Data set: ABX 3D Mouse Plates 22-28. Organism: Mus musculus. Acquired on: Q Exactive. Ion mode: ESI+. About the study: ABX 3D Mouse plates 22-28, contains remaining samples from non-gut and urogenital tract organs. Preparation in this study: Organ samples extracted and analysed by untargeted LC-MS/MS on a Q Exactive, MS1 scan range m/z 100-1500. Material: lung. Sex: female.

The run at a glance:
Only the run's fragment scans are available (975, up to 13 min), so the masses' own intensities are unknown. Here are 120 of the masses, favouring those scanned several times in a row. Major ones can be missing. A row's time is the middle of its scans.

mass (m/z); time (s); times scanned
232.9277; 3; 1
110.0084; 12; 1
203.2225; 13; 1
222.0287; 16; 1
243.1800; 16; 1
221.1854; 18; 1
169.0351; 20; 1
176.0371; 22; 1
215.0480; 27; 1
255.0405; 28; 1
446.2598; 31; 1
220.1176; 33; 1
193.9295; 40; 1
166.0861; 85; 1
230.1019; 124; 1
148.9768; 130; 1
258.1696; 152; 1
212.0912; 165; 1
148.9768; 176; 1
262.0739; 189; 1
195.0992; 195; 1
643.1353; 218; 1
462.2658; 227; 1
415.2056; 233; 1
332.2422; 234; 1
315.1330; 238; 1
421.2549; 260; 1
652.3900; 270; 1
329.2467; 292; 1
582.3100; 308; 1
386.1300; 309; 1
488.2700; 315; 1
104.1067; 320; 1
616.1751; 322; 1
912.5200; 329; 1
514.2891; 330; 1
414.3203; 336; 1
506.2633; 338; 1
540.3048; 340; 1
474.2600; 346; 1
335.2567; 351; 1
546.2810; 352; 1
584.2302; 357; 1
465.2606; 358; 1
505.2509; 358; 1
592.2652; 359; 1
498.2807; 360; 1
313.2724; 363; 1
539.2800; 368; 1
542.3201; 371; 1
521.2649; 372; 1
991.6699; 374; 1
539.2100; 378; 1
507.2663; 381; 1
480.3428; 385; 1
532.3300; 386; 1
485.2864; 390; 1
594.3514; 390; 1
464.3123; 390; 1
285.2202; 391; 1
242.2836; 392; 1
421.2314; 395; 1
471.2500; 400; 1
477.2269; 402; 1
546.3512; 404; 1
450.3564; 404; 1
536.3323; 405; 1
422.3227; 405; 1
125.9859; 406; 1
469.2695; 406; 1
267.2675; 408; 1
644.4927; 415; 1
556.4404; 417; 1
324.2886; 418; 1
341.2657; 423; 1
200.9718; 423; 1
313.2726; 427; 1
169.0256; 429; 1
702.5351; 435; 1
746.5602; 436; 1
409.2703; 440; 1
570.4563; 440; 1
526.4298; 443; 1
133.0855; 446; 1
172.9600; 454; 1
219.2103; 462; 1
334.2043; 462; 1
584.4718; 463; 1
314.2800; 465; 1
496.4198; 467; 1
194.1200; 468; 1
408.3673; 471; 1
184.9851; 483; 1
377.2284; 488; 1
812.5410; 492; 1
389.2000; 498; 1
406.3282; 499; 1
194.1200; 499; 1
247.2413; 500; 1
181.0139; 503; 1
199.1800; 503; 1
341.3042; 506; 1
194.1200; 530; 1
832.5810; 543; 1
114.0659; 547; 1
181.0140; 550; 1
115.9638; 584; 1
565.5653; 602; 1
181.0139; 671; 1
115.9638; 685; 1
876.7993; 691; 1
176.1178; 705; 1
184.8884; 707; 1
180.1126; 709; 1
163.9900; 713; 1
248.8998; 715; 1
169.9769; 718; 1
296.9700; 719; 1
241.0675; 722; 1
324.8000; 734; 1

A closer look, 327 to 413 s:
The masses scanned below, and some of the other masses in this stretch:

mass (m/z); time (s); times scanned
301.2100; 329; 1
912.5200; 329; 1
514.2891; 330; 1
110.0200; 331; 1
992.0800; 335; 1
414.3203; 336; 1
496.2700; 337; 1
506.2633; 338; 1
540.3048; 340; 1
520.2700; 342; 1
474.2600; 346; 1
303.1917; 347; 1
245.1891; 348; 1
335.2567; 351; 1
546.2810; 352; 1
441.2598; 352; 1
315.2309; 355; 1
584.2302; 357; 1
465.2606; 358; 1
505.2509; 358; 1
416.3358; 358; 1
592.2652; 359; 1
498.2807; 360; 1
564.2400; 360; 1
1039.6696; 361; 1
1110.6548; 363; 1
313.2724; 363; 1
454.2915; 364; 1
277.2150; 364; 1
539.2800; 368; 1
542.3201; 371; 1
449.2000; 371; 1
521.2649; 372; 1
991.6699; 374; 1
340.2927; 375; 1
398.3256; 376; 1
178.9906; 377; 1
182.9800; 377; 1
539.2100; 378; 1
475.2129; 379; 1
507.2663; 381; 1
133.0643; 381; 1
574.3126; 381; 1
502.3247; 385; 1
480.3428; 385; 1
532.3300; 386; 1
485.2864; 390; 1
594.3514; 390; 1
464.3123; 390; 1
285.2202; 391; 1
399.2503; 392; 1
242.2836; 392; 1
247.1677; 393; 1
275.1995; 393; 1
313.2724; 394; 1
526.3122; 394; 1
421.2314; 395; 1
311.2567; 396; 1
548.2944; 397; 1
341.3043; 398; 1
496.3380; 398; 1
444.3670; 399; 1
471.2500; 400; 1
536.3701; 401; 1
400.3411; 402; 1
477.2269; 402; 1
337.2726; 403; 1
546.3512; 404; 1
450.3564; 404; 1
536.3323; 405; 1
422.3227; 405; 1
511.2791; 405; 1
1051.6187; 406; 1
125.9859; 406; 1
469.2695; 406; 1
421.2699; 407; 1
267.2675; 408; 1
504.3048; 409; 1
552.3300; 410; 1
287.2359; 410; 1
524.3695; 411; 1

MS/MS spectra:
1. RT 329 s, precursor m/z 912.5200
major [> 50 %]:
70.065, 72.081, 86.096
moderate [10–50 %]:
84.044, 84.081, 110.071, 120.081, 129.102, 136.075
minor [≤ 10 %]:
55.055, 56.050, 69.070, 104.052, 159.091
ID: By mass alone: 136.075 C8H10NO+, 129.102 C6H13N2O+, 120.081 C8H10N+, 110.071 C5H8N3+, 86.096 C5H12N+, 84.081 C5H10N+, 84.044 C4H6NO+, 72.081 C4H10N+, 70.065 C4H8N+, 56.050 C3H6N+.

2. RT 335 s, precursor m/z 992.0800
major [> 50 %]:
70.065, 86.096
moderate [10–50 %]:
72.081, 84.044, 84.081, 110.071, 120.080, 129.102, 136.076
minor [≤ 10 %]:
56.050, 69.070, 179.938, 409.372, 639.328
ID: By mass alone: 136.076 C8H10NO+, 129.102 C6H13N2O+, 120.080 C8H10N+, 110.071 C5H8N3+, 86.096 C5H12N+, 84.081 C5H10N+, 84.044 C4H6NO+, 72.081 C4H10N+, 70.065 C4H8N+, 69.070 C5H9+, 56.050 C3H6N+.

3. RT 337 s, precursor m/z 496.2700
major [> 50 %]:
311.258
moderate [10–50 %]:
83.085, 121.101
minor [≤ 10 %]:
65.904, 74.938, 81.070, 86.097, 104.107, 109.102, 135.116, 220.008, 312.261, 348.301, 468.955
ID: Level 4: C24H35F2N5O4 | [M+H]+.
Assigned peaks:
  m/z 311.258 C19H35O3+ loss of C5HF2N5O
  m/z 135.116 C10H15+
  m/z 121.101 C9H13+
  m/z 109.102 C8H13+
  m/z 104.107 C5H14NO+
  m/z 86.097 C5H12N+
  m/z 83.085 C6H11+
  m/z 81.070 C6H9+

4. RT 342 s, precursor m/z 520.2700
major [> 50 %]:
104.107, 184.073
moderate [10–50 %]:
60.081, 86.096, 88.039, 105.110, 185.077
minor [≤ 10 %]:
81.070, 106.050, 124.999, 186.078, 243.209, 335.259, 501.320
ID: By mass alone: 104.107 C5H14NO+, 88.039 C3H6NO2+, 86.096 C5H12N+, 60.081 C3H10N+.

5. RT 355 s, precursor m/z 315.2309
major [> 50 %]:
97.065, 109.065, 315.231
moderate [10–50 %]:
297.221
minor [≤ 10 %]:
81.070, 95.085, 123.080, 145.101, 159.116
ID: [M+H]+, C21H30O2, CC(=O)C1CCC2C3CCC4=CC(=O)CCC4(C)C3CCC12C, progesterone [level 2] Ambiguous: CC(=O)C1CCC2C3CC=C4CC(=O)CCC4(C)C3CCC12C fits too.
Assigned peaks:
  m/z 315.231 C21H31O2+ (precursor)
  m/z 297.221 C21H29O+ loss of H2O
  m/z 159.116 C12H15+ loss of C9H16O2
  m/z 145.101 C11H13+ loss of C10H18O2
  m/z 123.080 C8H11O+ loss of C13H20O
  m/z 109.065 C7H9O+
  m/z 97.065 C6H9O+
  m/z 95.085 C7H11+
  m/z 81.070 C6H9+

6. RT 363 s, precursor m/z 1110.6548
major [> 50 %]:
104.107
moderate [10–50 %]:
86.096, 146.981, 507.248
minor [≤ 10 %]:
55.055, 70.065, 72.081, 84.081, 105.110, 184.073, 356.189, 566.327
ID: Tentative composition C56H100N2NaO14P2+. The selected precursor is its M+1 isotope peak.

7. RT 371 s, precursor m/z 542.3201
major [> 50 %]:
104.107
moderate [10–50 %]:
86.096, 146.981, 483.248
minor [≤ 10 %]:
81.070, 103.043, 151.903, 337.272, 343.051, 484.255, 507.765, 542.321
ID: C26H50NNaO7P+; most likely C26H50NO7P as [M+Na]+. No structure assigned.
Assigned peaks:
  m/z 542.321 C26H50NNaO7P+ (precursor)
  m/z 483.248 C23H41NaO7P+ loss of C3H9N
  m/z 337.272 C19H38NaO3+
  m/z 146.981 C2H5NaO4P+
  m/z 104.107 C5H14NO+
  m/z 86.096 C5H12N+

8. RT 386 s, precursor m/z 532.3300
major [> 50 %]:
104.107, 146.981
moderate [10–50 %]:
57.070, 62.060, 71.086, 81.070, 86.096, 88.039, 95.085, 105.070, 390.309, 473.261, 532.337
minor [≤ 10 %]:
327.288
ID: By mass alone: 105.070 C8H9+, 104.107 C5H14NO+, 95.085 C7H11+, 88.039 C3H6NO2+, 86.096 C5H12N+, 81.070 C6H9+, 71.086 C5H11+, 62.060 C2H8NO+, 57.070 C4H9+.

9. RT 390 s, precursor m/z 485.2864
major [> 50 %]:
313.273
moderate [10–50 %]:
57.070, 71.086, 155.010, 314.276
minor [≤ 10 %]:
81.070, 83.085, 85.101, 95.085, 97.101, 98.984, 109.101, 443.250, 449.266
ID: Level 3: C22H45O9P | [M+H]+ | LPG 16:0 or isomer.
Assigned peaks:
  m/z 449.266 C22H42O7P+ loss of 2 H2O
  m/z 313.273 C19H37O3+ loss of C3H9O6P
  m/z 155.010 C3H8O5P+
  m/z 109.101 C8H13+

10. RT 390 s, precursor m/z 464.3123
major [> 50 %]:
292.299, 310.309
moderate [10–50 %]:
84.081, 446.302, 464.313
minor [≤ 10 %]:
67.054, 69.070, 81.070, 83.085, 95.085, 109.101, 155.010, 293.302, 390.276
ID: C23H47NO6P+; most likely C23H46NO6P as [M+H]+. No structure assigned. Likely class: Glycerophospholipids.
Chance of each structure for C23H46NO6P [M+H]+:
  0.13 CCCCCC=CCC=CCCCCCCCCNCCOP(=O)(O)OCC(O)CO (in silico)
  0.87 not listed
Assigned peaks:
  m/z 464.313 C23H47NO6P+ (precursor)
  m/z 446.302 C23H45NO5P+ loss of H2O
  m/z 390.276 C20H41NO4P+ loss of C3H6O2
  m/z 310.309 C20H40NO+ loss of C3H7O5P
  m/z 292.299 C20H38N+ loss of C3H9O6P
  m/z 155.010 C3H8O5P+
  m/z 109.101 C8H13+
  m/z 95.085 C7H11+
  m/z 84.081 C5H10N+
  m/z 83.085 C6H11+
  m/z 81.070 C6H9+
  m/z 69.070 C5H9+
  m/z 67.054 C5H7+

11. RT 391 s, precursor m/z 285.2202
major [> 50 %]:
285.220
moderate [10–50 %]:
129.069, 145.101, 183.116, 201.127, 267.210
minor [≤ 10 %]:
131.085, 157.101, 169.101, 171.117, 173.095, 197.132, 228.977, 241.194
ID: The ion is C20H29O+.
Assigned peaks:
  m/z 285.220 C20H29O+ (precursor)
  m/z 267.210 C20H27+ loss of H2O
  m/z 241.194 C18H25+ loss of C2H4O
  m/z 201.127 C14H17O+ loss of C6H12
  m/z 197.132 C15H17+ loss of C5H12O
  m/z 183.116 C14H15+ loss of C6H14O
  m/z 173.095 C12H13O+ loss of C8H16
  m/z 171.117 C13H15+ loss of C7H14O
  m/z 169.101 C13H13+ loss of C7H16O
  m/z 157.101 C12H13+ loss of C8H16O
  m/z 145.101 C11H13+ loss of C9H16O
  m/z 131.085 C10H11+ loss of C10H18O
  m/z 129.069 C10H9+ loss of C10H20O

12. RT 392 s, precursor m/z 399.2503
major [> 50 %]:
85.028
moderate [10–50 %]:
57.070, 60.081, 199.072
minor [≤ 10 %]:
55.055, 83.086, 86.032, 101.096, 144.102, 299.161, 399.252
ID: C18H39O7P, seen as [M+H]+; assigned to Tri(butoxyethyl)phosphate, CCCCOCCOP(=O)(OCCOCCCC)OCCOCCCC.
Chance of each structure for C18H39O7P [M+H]+:
  0.92 Tri(butoxyethyl)phosphate, CCCCOCCOP(=O)(OCCOCCCC)OCCOCCCC
  0.08 not listed
Assigned peaks:
  m/z 399.252 C18H40O7P+ (precursor)
  m/z 299.161 C12H28O6P+ from *OP(=O)(OCCOCCCC)OCCOCCCC
  m/z 199.072 C6H16O5P+
  m/z 101.096 C6H13O+ from *CCOCCCC
  m/z 85.028 C4H5O2+
  m/z 83.086 C6H11+
  m/z 57.070 C4H9+ from *CCCC
  m/z 55.055 C4H7+

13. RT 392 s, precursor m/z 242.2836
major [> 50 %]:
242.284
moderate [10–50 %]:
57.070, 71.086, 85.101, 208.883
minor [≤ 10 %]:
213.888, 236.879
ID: The ion is C16H36N+. Likely class: Organonitrogen compounds.
Assigned peaks:
  m/z 242.284 C16H36N+ (precursor)
  m/z 85.101 C6H13+ loss of C10H23N
  m/z 71.086 C5H11+ loss of C11H25N
  m/z 57.070 C4H9+ loss of C12H27N

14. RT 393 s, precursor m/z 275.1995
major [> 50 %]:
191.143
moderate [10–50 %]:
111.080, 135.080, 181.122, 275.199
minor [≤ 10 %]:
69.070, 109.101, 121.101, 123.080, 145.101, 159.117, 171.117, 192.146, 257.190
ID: The ion is C18H27O2+.
Assigned peaks:
  m/z 275.199 C18H27O2+ (precursor)
  m/z 191.143 C13H19O+ loss of C5H8O
  m/z 181.122 C11H17O2+ loss of C7H10
  m/z 171.117 C13H15+ loss of C5H12O2
  m/z 135.080 C9H11O+ loss of C9H16O
  m/z 123.080 C8H11O+ loss of C10H16O
  m/z 111.080 C7H11O+ loss of C11H16O

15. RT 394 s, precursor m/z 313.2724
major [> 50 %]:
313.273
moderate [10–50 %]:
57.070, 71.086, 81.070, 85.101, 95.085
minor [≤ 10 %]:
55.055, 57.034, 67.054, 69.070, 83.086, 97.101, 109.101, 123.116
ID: The ion is C19H37O3+.
Assigned peaks:
  m/z 313.273 C19H37O3+ (precursor)
  m/z 123.116 C9H15+ loss of C10H22O3
  m/z 109.101 C8H13+
  m/z 97.101 C7H13+
  m/z 95.085 C7H11+
  m/z 85.101 C6H13+
  m/z 83.086 C6H11+
  m/z 81.070 C6H9+
  m/z 71.086 C5H11+
  m/z 69.070 C5H9+
  m/z 67.054 C5H7+
  m/z 57.070 C4H9+
  m/z 57.034 C3H5O+
  m/z 55.055 C4H7+

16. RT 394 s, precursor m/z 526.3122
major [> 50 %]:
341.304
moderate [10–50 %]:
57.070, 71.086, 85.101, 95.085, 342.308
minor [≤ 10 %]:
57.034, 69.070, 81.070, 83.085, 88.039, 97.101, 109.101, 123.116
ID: The ion is C24H49NO9P+. Likely class: Glycerophospholipids.
Assigned peaks:
  m/z 341.304 C21H41O3+ loss of C3H8NO6P
  m/z 109.101 C8H13+
  m/z 97.101 C7H13+
  m/z 95.085 C7H11+
  m/z 88.039 C3H6NO2+
  m/z 85.101 C6H13+
  m/z 83.085 C6H11+
  m/z 81.070 C6H9+
  m/z 71.086 C5H11+
  m/z 57.070 C4H9+
  m/z 57.034 C3H5O+

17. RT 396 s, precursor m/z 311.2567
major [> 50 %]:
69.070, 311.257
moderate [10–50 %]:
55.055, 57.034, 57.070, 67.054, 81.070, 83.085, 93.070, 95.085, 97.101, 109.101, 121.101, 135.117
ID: The ion is C19H35O3+.
Assigned peaks:
  m/z 311.257 C19H35O3+ (precursor)
  m/z 135.117 C10H15+ loss of C9H20O3
  m/z 121.101 C9H13+ loss of C10H22O3
  m/z 109.101 C8H13+
  m/z 97.101 C7H13+
  m/z 95.085 C7H11+
  m/z 93.070 C7H9+
  m/z 83.085 C6H11+
  m/z 81.070 C6H9+
  m/z 69.070 C5H9+
  m/z 67.054 C5H7+
  m/z 57.070 C4H9+
  m/z 57.034 C3H5O+
  m/z 55.055 C4H7+

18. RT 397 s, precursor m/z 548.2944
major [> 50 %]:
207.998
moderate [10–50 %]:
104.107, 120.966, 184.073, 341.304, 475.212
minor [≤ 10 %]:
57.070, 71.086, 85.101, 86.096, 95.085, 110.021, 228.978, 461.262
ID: Likely the lipid LPS 18:0 (C24H48NO9P, [M+Na]+).
Assigned peaks:
  m/z 461.262 C21H43NaO7P+ loss of C3H5NO2
  m/z 341.304 C21H41O3+
  m/z 207.998 C3H8NNaO6P+
  m/z 110.021 C3H5NNaO2+
  m/z 104.107 C5H14NO+
  m/z 95.085 C7H11+
  m/z 86.096 C5H12N+
  m/z 85.101 C6H13+
  m/z 71.086 C5H11+
  m/z 57.070 C4H9+

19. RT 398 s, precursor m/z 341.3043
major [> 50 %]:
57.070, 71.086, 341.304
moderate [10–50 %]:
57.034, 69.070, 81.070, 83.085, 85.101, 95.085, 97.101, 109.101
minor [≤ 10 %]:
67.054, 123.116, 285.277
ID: The ion is C21H41O3+. May be an in-source fragment.
Assigned peaks:
  m/z 341.304 C21H41O3+ (precursor)
  m/z 285.277 C18H37O2+ loss of C3H4O
  m/z 123.116 C9H15+
  m/z 109.101 C8H13+
  m/z 97.101 C7H13+
  m/z 95.085 C7H11+
  m/z 85.101 C6H13+
  m/z 83.085 C6H11+
  m/z 81.070 C6H9+
  m/z 71.086 C5H11+
  m/z 69.070 C5H9+
  m/z 67.054 C5H7+
  m/z 57.070 C4H9+
  m/z 57.034 C3H5O+

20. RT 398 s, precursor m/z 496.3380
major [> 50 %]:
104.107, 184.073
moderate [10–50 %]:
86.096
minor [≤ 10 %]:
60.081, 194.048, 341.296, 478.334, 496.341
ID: lysophosphatidylcholine; LPC 16:0; C24H50NO7P; [M+H]+.
Assigned peaks:
  m/z 496.341 C24H51NO7P+ (precursor)
  m/z 184.073 C5H15NO4P+
  m/z 104.107 C5H14NO+
  m/z 86.096 C5H12N+

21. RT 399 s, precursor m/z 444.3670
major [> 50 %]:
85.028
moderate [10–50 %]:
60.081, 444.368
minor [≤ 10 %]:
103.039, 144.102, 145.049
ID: acylcarnitine; CAR 18:0;O; C25H49NO5; [M+H]+. The places of the oxygens and of any double bond are not determined.
Assigned peaks:
  m/z 444.368 C25H50NO5+ (precursor)
  m/z 145.049 C6H9O4+
  m/z 103.039 C4H7O3+
  m/z 85.028 C4H5O2+
  m/z 60.081 C3H10N+

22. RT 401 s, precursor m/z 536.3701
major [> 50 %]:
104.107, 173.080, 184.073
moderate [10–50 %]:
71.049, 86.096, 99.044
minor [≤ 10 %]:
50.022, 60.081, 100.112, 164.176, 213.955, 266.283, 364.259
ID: Fragments are those of a lysophosphatidylcholine. Mass fits LPC 19:1, C27H54NO7P, as [M+H]+.
Assigned peaks:
  m/z 364.259 C18H39NO4P+ loss of C9H16O3
  m/z 266.283 C18H36N+
  m/z 184.073 C5H15NO4P+
  m/z 173.080 C8H13O4+
  m/z 104.107 C5H14NO+
  m/z 100.112 C6H14N+
  m/z 99.044 C5H7O2+
  m/z 86.096 C5H12N+
  m/z 71.049 C4H7O+

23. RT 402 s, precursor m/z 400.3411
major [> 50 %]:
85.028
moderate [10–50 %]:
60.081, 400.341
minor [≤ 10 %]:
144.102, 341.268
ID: The ion is C23H46NO4+.
Assigned peaks:
  m/z 400.341 C23H46NO4+ (precursor)
  m/z 341.268 C20H37O4+ loss of C3H9N
  m/z 85.028 C4H5O2+
  m/z 60.081 C3H10N+

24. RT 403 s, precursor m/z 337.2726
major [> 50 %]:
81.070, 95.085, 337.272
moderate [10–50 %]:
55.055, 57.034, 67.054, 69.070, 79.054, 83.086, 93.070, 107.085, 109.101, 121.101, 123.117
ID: The ion is C21H37O3+.
Assigned peaks:
  m/z 337.272 C21H37O3+ (precursor)
  m/z 123.117 C9H15+
  m/z 121.101 C9H13+
  m/z 109.101 C8H13+
  m/z 107.085 C8H11+
  m/z 95.085 C7H11+
  m/z 93.070 C7H9+
  m/z 83.086 C6H11+
  m/z 81.070 C6H9+
  m/z 79.054 C6H7+
  m/z 69.070 C5H9+
  m/z 67.054 C5H7+
  m/z 57.034 C3H5O+
  m/z 55.055 C4H7+

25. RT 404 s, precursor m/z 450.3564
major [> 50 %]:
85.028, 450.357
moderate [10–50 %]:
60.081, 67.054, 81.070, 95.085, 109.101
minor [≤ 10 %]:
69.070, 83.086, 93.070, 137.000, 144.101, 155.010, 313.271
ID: The ion is C27H48NO4+.
Assigned peaks:
  m/z 450.357 C27H48NO4+ (precursor)
  m/z 144.101 C7H14NO2+
  m/z 109.101 C8H13+
  m/z 95.085 C7H11+
  m/z 85.028 C4H5O2+
  m/z 81.070 C6H9+
  m/z 69.070 C5H9+
  m/z 67.054 C5H7+
  m/z 60.081 C3H10N+

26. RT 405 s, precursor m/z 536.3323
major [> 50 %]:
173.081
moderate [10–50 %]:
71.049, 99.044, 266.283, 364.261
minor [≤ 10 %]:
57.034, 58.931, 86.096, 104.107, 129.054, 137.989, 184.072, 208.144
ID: The ion is C26H51NO8P+.
Assigned peaks:
  m/z 364.261 C18H39NO4P+ loss of C8H12O4
  m/z 266.283 C18H36N+
  m/z 184.072 C5H15NO4P+
  m/z 173.081 C8H13O4+
  m/z 129.054 C6H9O3+
  m/z 104.107 C5H14NO+
  m/z 99.044 C5H7O2+
  m/z 71.049 C4H7O+

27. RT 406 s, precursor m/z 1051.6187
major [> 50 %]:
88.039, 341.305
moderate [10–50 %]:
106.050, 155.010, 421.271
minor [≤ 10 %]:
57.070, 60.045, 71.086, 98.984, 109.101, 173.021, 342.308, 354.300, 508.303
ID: The ion is C48H97N2O18P2+. Likely class: Glycerophospholipids.
Assigned peaks:
  m/z 421.271 C21H42O6P+
  m/z 354.300 C21H40NO3+
  m/z 341.305 C21H41O3+
  m/z 173.021 C3H10O6P+
  m/z 155.010 C3H8O5P+
  m/z 109.101 C8H13+
  m/z 106.050 C3H8NO3+
  m/z 98.984 H4O4P+
  m/z 88.039 C3H6NO2+
  m/z 71.086 C5H11+
  m/z 60.045 C2H6NO+
  m/z 57.070 C4H9+

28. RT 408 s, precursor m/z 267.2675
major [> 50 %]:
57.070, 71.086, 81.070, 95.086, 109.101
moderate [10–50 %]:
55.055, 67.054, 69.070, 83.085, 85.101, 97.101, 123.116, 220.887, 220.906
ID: The ion is C18H35O+.
Assigned peaks:
  m/z 123.116 C9H15+ loss of C9H20O
  m/z 109.101 C8H13+ loss of C10H22O
  m/z 97.101 C7H13+ loss of C11H22O
  m/z 95.086 C7H11+ loss of C11H24O
  m/z 85.101 C6H13+ loss of C12H22O
  m/z 83.085 C6H11+ loss of C12H24O
  m/z 81.070 C6H9+ loss of C12H26O
  m/z 71.086 C5H11+ loss of C13H24O
  m/z 69.070 C5H9+ loss of C13H26O
  m/z 67.054 C5H7+
  m/z 57.070 C4H9+
  m/z 55.055 C4H7+

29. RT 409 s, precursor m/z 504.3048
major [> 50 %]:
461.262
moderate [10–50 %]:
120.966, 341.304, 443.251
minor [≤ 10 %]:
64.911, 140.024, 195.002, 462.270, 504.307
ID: C23H48NO7P, seen as [M+Na]+: LPE 18:0.
Assigned peaks:
  m/z 504.307 C23H48NNaO7P+ (precursor)
  m/z 461.262 C21H43NaO7P+ loss of C2H5N
  m/z 443.251 C21H41NaO6P+ loss of C2H7NO
  m/z 341.304 C21H41O3+ loss of C2H7NNaO4P
  m/z 195.002 C3H9NaO6P+

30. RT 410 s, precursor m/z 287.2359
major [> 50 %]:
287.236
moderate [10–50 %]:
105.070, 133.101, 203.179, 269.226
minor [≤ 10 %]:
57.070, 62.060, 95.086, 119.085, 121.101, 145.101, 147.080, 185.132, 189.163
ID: The ion is C20H31O+.
Assigned peaks:
  m/z 287.236 C20H31O+ (precursor)
  m/z 269.226 C20H29+ loss of H2O
  m/z 203.179 C15H23+ loss of C5H8O
  m/z 189.163 C14H21+ loss of C6H10O
  m/z 185.132 C14H17+ loss of C6H14O
  m/z 147.080 C10H11O+ loss of C10H20
  m/z 145.101 C11H13+ loss of C9H18O
  m/z 133.101 C10H13+ loss of C10H18O
  m/z 121.101 C9H13+ loss of C11H18O
  m/z 119.085 C9H11+ loss of C11H20O
  m/z 105.070 C8H9+ loss of C12H22O
  m/z 95.086 C7H11+ loss of C13H20O
  m/z 57.070 C4H9+

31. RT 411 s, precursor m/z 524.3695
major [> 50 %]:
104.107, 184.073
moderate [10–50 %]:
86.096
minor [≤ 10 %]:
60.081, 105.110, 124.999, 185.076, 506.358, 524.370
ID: Lipid: LPC 18:0 (C26H54NO7P, [M+H]+).
Assigned peaks:
  m/z 524.370 C26H55NO7P+ (precursor)
  m/z 506.358 C26H53NO6P+ loss of H2O
  m/z 184.073 C5H15NO4P+
  m/z 124.999 C2H6O4P+
  m/z 104.107 C5H14NO+
  m/z 86.096 C5H12N+
  m/z 60.081 C3H10N+

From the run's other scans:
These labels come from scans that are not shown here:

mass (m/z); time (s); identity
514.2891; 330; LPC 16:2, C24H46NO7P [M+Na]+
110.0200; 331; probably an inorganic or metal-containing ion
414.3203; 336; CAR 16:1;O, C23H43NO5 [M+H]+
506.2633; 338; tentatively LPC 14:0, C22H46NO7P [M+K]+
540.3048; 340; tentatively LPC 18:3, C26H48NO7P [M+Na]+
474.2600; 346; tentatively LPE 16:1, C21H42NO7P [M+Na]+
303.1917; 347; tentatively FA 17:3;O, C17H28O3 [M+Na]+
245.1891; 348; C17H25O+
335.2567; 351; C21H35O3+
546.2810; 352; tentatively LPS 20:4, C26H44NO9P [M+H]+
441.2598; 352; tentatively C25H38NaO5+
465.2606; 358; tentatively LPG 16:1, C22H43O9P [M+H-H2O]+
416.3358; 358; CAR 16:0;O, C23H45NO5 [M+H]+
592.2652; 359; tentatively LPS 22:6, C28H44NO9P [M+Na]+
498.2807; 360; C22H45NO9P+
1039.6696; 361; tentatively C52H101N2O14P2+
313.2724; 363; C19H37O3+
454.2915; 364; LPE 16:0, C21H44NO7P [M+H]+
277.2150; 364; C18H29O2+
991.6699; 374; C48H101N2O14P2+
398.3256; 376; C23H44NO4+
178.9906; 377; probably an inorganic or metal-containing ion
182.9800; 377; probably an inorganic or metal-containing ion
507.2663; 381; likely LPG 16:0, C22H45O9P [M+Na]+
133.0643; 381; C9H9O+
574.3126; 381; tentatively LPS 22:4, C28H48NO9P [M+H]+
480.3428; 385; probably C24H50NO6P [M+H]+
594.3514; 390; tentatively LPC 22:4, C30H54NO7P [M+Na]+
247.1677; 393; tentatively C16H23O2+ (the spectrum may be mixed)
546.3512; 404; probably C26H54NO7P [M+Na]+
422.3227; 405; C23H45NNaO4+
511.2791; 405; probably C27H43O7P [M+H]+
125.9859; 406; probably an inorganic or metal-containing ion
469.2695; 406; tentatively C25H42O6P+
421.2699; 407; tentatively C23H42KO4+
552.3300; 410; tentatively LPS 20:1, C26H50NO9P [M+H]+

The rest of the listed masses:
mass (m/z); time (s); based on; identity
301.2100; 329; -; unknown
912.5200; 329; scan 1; unknown
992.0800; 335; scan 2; unknown
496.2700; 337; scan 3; probably C24H35F2N5O4 [M+H]+
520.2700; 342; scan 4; unknown
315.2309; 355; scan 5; putatively progesterone or an isomer, C21H30O2 [M+H]+
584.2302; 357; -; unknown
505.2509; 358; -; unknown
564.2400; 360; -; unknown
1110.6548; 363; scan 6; perhaps an isotope peak of C56H100N2NaO14P2+
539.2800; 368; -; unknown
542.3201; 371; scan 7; probably C26H50NO7P [M+Na]+
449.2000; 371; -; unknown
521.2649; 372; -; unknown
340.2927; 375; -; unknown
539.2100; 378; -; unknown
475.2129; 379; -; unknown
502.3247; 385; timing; probably [M+Na]+ of the molecule that gives 480.3428 (C24H50NO6P)
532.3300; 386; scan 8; unknown
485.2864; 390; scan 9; tentatively LPG 16:0 or an isomer, C22H45O9P [M+H]+
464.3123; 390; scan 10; probably C23H46NO6P [M+H]+
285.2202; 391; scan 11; C20H29O+
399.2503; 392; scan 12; Tri(butoxyethyl)phosphate, C18H39O7P [M+H]+, usually a lab contaminant
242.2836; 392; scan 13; C16H36N+
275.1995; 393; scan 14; C18H27O2+
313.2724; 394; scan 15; C19H37O3+
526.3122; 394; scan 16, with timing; probably [M+H]+ of the molecule that gives 548.2944 (likely LPS 18:0)
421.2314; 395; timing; probably [M+Na]+ of the molecule that gives 399.2503 (Tri(butoxyethyl)phosphate), usually a lab contaminant
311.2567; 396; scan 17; C19H35O3+
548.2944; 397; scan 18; likely LPS 18:0, C24H48NO9P [M+Na]+
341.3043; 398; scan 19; C21H41O3+
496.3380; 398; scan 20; LPC 16:0, C24H50NO7P [M+H]+
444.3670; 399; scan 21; CAR 18:0;O, C25H49NO5 [M+H]+
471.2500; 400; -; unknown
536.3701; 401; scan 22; LPC 19:1, C27H54NO7P [M+H]+
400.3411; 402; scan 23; C23H46NO4+
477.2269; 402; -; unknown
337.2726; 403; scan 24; C21H37O3+
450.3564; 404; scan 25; C27H48NO4+
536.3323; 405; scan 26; C26H51NO8P+
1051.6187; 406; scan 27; C48H97N2O18P2+
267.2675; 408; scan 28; C18H35O+
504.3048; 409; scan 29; putatively LPE 18:0, C23H48NO7P [M+Na]+
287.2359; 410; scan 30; C20H31O+
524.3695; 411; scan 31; LPC 18:0, C26H54NO7P [M+H]+

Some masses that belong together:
- At 385 s, 2 masses probably come from one molecule, C24H50NO6P: 480.3428 [M+H]+ and 502.3247 [M+Na]+.
- At 392 s, 2 masses probably come from one molecule, Tri(butoxyethyl)phosphate (C18H39O7P), usually a lab contaminant: 399.2503 [M+H]+ and 421.2314 [M+Na]+.
- At 397 s, 2 masses probably come from one molecule, likely LPS 18:0 (C24H48NO9P): 548.2944 [M+Na]+ and 526.3122 [M+H]+.